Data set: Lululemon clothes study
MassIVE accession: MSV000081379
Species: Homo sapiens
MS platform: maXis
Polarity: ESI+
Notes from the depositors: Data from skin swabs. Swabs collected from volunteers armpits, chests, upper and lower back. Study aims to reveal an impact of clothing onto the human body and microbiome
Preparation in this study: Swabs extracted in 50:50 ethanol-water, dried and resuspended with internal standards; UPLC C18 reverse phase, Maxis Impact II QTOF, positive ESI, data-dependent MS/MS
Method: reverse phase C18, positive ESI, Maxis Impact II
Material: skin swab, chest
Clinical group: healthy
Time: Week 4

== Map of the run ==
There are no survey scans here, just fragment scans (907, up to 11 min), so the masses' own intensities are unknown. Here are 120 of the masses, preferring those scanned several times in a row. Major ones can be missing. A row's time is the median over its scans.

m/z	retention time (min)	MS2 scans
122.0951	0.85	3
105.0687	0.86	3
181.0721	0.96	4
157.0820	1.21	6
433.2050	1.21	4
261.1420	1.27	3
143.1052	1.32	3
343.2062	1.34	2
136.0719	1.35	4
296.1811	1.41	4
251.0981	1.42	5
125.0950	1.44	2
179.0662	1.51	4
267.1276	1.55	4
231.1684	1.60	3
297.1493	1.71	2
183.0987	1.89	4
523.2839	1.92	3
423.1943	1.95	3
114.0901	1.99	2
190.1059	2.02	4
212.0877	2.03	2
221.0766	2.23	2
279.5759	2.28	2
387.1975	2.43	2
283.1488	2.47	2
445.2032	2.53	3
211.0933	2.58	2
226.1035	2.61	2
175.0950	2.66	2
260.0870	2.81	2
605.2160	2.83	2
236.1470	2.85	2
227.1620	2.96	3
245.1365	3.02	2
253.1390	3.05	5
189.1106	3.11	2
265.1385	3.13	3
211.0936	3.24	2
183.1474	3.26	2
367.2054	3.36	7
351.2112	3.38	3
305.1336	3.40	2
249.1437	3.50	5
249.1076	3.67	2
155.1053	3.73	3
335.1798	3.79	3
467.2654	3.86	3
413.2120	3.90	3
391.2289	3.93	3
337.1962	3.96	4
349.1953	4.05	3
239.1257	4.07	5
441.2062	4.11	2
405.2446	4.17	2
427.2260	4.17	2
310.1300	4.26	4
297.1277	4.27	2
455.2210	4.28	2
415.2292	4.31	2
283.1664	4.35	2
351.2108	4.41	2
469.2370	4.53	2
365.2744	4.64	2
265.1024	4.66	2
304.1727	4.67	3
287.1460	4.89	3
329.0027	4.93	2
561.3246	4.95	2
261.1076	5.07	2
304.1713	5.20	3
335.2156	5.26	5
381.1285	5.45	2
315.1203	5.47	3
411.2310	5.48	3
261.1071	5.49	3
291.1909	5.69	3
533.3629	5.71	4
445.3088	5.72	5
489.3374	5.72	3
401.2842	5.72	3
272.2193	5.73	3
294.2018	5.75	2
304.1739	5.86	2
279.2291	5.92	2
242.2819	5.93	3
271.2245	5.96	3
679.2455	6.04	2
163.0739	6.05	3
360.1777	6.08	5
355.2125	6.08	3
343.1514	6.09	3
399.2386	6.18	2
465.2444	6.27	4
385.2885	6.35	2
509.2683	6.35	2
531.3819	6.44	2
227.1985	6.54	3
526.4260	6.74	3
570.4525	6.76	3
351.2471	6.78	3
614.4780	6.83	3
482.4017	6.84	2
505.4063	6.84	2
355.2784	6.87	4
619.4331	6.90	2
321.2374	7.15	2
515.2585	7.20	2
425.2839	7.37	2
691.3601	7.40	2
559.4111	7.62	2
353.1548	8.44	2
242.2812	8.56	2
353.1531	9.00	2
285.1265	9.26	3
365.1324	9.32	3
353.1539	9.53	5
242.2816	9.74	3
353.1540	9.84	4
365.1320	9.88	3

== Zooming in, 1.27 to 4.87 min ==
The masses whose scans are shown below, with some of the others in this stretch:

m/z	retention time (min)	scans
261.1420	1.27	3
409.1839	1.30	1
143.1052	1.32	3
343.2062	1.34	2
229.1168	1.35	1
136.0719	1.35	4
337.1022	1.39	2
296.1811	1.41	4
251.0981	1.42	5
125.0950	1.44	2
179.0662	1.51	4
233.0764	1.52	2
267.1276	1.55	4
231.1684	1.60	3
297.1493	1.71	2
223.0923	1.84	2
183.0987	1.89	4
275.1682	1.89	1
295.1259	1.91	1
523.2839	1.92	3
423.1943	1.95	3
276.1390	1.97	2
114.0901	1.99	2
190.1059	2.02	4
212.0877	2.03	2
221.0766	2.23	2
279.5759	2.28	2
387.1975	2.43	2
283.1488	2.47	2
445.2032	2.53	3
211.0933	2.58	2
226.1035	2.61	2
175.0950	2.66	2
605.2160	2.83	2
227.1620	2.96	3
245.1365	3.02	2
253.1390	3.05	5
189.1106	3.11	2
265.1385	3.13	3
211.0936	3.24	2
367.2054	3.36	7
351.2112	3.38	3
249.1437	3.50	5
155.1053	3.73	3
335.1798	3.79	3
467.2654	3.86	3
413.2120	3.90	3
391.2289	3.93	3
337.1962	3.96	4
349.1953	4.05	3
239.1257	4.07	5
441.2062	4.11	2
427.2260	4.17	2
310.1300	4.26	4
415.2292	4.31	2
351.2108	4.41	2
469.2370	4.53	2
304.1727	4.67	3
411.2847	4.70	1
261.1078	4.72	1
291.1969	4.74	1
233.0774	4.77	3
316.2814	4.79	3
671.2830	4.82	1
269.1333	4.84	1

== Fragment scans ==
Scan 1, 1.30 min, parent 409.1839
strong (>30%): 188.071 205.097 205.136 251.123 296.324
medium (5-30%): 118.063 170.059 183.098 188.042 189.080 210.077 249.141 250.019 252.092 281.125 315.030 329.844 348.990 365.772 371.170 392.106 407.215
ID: Best ion formula, uncertain: C22H25N4O4+. A better scan would help confirm this. Estimated probability 0.80.
Annotated peaks: 188.071 C11H10NO2+ | 205.097 C11H13N2O2+ | 205.136 C12H17N2O+ | 210.077 C10H12NO4+ | 249.141 C17H17N2+ | 281.125 C12H17N4O4+ | 371.170 C19H23N4O4+

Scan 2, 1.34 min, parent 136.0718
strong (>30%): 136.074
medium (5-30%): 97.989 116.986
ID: Best ion formula, uncertain: C6H11NNaO+. A better scan would help confirm this.

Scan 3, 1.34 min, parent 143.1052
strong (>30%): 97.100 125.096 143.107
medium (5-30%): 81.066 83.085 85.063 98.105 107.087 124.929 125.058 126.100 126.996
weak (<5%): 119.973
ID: Ion C8H15O2+, likely [M+H]+ of C8H14O2; structure open. A better scan would help confirm this. Estimated probability 0.92.
Chance of each structure for C8H14O2 [M+H]+: 9% gamma-Octanolactone, CCCCC1CCC(=O)O1 | 4% 3,6-Octanedione, CCC(=O)CCC(=O)CC | 3% 6-methylheptane-2,5-dione, CC(=O)CCC(=O)C(C)C | 3% 3-methylheptane-2,6-dione, CC(=O)CCC(C)C(C)=O | 3% 2,5-Octanedione, CCCC(=O)CCC(C)=O | 78% something else
Annotated peaks: 83.085 C6H11+ | 97.100 C7H13+ | 107.087 C8H11+ | 125.096 C8H13O+ | 143.107 precursor

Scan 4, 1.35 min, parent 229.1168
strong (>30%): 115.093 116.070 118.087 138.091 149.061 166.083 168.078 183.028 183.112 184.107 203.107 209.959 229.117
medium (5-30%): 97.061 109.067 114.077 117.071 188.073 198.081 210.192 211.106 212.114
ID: Tentatively Pyroglutamylvaline, CC(C)C(NC(=O)C1CCC(=O)N1)C(=O)O or a related isomer (C10H16N2O4, [M+H]+). A better scan would help confirm this. Estimated probability 0.69.
Chance of each structure for C10H16N2O4 [M+H]+: 35% Pyroglutamylvaline, CC(C)C(NC(=O)C1CCC(=O)N1)C(=O)O | 65% something else
Annotated peaks: 109.067 C7H9O+ | 116.070 C5H10NO2+ | 117.071 C9H9+ | 118.087 C5H12NO2+ | 138.091 C8H12NO+ | 149.061 C9H9O2+ | 183.112 C9H15N2O2+ | 211.106 C10H15N2O3+ | 229.117 precursor

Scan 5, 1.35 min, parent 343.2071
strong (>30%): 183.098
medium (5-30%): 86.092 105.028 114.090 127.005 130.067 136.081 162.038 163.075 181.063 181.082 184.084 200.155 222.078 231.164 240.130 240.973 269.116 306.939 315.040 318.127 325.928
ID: The ion is C16H32NaO6+. A better scan would help confirm this. Estimated probability 0.94.
Annotated peaks: 163.075 C10H11O2+ | 181.082 C8H14NaO3+ | 183.098 C8H16NaO3+

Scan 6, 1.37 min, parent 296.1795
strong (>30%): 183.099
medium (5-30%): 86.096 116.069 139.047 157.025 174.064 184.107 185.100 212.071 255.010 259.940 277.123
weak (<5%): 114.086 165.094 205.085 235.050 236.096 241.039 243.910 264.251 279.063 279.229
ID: Fragments with one fitting formula: 116.069 C5H10NO2+, 86.096 C5H12N+. No confident formula. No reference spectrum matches.

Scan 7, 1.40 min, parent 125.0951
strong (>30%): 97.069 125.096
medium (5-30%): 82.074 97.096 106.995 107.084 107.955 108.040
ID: Best ion formula, uncertain: C8H13O+.

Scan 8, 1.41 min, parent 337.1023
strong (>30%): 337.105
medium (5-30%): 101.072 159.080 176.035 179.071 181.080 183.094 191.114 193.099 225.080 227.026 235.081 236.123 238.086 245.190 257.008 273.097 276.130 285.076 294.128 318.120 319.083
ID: Best ion formula, uncertain: C18H18NaO5+. This ion alone may not settle the call. Much of the strong signal is not assigned to this ion.

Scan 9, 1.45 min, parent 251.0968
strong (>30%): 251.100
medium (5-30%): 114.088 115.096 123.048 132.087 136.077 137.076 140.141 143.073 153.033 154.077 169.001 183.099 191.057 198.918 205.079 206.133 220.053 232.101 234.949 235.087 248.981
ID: Comes out with scan 4, and together they fit one molecule, C10H16N2O4, as [M+H]+ there and [M+Na]+ here. The ion is then C10H16N2NaO4+.

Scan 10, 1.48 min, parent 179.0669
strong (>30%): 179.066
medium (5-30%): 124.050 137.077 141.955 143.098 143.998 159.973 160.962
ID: Best ion formula, uncertain: C8H12NaO3+. This ion alone may not settle the call.

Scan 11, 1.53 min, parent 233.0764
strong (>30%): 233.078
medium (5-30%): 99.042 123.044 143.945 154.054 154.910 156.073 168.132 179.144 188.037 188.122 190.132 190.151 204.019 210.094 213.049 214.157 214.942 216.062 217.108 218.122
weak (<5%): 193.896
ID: Best ion formula, uncertain: C11H14NaO4+. A better scan would help confirm this.

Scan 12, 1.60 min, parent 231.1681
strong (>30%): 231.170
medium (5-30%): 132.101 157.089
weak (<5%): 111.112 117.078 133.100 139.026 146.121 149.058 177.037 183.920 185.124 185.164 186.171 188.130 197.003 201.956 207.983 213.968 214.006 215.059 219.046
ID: Best ion formula, uncertain: C11H23N2O3+. A better scan would help confirm this.

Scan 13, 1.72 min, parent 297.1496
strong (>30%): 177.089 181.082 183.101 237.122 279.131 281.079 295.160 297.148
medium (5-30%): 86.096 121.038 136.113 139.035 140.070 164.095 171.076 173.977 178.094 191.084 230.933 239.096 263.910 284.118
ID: Fragments with one fitting formula: 136.113 C9H14N+, 86.096 C5H12N+. Often a marker: 86.096 (leucine or isoleucine immonium); isomers are possible. No confident formula. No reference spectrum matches.

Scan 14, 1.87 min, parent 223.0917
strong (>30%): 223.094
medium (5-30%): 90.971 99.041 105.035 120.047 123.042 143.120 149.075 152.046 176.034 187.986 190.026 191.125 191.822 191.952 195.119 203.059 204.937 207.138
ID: Best ion formula, uncertain: C10H16NaO4+. A better scan would help confirm this.

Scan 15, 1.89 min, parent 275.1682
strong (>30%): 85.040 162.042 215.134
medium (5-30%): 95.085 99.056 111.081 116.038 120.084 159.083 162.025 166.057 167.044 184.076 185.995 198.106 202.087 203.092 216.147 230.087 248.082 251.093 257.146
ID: Fragments with one fitting formula: 85.040 C3H5N2O+. No confident formula. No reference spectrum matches.

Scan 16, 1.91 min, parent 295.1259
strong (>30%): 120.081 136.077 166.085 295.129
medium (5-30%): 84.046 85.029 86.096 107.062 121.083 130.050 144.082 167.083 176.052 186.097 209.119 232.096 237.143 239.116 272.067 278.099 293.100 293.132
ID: Tentatively Glutamylphenylalanine, NC(CCC(=O)NC(Cc1ccccc1)C(=O)O)C(=O)O (C14H18N2O5, [M+H]+). Estimated probability 0.58. Class: Carboxylic acids and derivatives.
Chance of each structure for C14H18N2O5 [M+H]+: 58% Glutamylphenylalanine, NC(CCC(=O)NC(Cc1ccccc1)C(=O)O)C(=O)O | 42% something else
Annotated peaks: 84.046 C4H6NO+ | 85.029 C4H5O2+ | 86.096 C5H12N+ | 120.081 C8H10N+ | 130.050 C5H8NO3+ | 136.077 C8H10NO+ | 144.082 C10H10N+ | 166.085 C9H12NO2+ | 167.083 C8H11N2O2+ | 209.119 C12H17O3+ | 232.096 C13H14NO3+ | 278.099 C14H16NO5+ | 295.129 precursor

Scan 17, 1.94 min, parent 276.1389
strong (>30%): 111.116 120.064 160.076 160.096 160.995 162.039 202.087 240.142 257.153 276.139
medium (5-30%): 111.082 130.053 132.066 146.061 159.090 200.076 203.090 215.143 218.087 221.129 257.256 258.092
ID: Fragments with one fitting formula: 120.064 C4H10NO3+, 111.116 C8H15+. No confident formula. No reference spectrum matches.

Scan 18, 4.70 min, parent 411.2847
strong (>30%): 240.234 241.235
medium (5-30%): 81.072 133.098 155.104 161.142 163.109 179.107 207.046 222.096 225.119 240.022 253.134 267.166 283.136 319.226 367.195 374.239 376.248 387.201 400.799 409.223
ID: Losses from the precursor: H2O + NH3 to 376.248. Fragments with one fitting formula: 161.142 C6H17N4O+, 81.072 C6H9+. No confident formula. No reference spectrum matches.

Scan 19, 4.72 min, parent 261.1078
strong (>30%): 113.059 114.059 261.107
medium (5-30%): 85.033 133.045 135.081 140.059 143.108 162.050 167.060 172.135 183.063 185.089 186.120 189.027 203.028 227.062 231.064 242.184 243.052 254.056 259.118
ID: Best ion formula, uncertain: C13H18NaO4+. This ion alone may not settle the call. Much of the strong signal is not assigned to this ion.

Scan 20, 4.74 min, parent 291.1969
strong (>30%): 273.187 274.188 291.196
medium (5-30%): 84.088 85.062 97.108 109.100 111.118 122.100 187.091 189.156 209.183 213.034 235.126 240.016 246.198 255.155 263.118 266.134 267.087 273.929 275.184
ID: Best ion formula, uncertain: C18H27O3+. Much of the strong signal is not assigned to this ion.

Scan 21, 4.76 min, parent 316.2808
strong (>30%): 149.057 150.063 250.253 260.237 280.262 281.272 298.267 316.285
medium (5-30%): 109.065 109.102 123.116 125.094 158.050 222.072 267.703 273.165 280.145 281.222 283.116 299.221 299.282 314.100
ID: Best ion formula, uncertain: C18H38NO3+. A better scan would help confirm this. Much of the strong signal is not assigned to this ion.

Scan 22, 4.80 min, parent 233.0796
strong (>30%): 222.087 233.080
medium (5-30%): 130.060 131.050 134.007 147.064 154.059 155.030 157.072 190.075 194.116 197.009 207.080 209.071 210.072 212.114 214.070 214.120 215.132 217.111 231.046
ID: Best ion formula, uncertain: C11H14NaO4+. A better scan would help confirm this. Much of the strong signal is not assigned to this ion.

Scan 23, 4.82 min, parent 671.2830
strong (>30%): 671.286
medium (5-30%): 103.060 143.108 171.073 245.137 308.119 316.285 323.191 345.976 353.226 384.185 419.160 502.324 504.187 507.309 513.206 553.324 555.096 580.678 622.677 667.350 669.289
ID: Ion C30H48NaO15+, likely [M+Na]+ of C30H48O15; structure open. Estimated probability 0.82. Class: Carboxylic acids and derivatives. This ion alone may not settle the call.
Annotated peaks: 143.108 C8H15O2+ | 513.206 C28H33O9+ | 671.286 precursor

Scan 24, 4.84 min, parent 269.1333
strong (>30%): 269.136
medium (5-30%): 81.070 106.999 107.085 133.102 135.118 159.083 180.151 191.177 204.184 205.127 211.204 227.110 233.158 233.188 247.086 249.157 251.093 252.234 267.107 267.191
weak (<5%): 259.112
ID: The ion is C12H22NaO5+. This ion alone may not settle the call.

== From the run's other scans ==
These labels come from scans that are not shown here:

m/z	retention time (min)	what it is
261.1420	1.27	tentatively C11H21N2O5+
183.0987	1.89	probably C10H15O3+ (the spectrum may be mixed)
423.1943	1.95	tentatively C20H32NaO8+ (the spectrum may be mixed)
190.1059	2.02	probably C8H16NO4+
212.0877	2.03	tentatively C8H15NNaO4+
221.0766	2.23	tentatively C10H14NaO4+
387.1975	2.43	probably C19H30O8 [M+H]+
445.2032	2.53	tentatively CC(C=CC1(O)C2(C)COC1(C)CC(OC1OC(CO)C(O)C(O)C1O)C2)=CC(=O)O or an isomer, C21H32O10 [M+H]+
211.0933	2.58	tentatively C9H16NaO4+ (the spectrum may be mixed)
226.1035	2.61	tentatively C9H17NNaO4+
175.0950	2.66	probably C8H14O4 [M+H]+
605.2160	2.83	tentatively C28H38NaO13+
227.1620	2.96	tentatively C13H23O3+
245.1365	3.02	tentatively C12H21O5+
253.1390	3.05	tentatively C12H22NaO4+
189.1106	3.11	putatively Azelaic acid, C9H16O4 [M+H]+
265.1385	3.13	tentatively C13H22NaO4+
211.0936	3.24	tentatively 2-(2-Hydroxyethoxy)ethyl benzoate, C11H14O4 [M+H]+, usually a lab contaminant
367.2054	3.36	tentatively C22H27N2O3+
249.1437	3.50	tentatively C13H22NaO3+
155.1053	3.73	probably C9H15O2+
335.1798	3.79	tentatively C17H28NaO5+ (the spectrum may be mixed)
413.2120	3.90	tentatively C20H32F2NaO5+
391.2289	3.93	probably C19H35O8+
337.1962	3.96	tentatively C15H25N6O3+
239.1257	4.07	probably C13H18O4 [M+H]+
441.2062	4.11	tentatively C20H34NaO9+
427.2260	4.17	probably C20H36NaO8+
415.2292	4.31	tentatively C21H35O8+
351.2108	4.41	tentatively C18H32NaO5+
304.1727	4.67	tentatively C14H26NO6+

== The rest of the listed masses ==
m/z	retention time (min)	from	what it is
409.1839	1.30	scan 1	tentatively C22H25N4O4+
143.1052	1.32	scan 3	probably C8H14O2 [M+H]+
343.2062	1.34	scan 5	probably C16H32NaO6+
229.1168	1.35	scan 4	tentatively Pyroglutamylvaline or an isomer, C10H16N2O4 [M+H]+
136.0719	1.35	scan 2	tentatively C6H11NNaO+
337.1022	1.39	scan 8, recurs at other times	tentatively C18H18NaO5+ (the spectrum may be mixed) (perhaps background, or a peak's tail)
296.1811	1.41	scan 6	unknown
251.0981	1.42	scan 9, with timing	probably [M+Na]+ of the molecule that gives 229.1168 (tentatively Pyroglutamylvaline or an isomer)
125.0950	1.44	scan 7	tentatively C8H13O+
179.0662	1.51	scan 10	tentatively C8H12NaO3+
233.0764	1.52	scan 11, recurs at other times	tentatively C11H14NaO4+ (perhaps background, or a peak's tail)
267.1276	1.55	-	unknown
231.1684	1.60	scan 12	tentatively C11H23N2O3+
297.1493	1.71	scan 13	unknown
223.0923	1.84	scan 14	tentatively C10H16NaO4+
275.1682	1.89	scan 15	unknown
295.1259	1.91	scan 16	tentatively Glutamylphenylalanine, C14H18N2O5 [M+H]+
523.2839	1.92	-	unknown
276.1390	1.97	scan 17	unknown
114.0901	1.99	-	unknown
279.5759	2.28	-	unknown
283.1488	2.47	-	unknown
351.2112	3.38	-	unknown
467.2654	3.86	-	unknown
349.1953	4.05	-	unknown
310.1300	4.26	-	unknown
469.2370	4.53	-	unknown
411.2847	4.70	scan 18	unknown
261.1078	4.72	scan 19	tentatively C13H18NaO4+ (the spectrum may be mixed)
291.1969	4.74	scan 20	tentatively C18H27O3+ (the spectrum may be mixed)
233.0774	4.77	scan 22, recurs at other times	tentatively C11H14NaO4+ (the spectrum may be mixed) (perhaps background, or a peak's tail)
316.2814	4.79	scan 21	tentatively C18H38NO3+ (the spectrum may be mixed)
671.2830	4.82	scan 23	probably C30H48O15 [M+Na]+
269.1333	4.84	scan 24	probably C12H22NaO5+

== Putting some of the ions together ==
- At 1.35 min, 2 masses probably come from one molecule, tentatively Pyroglutamylvaline or an isomer (C10H16N2O4): 229.1168 [M+H]+ and 251.0981 [M+Na]+.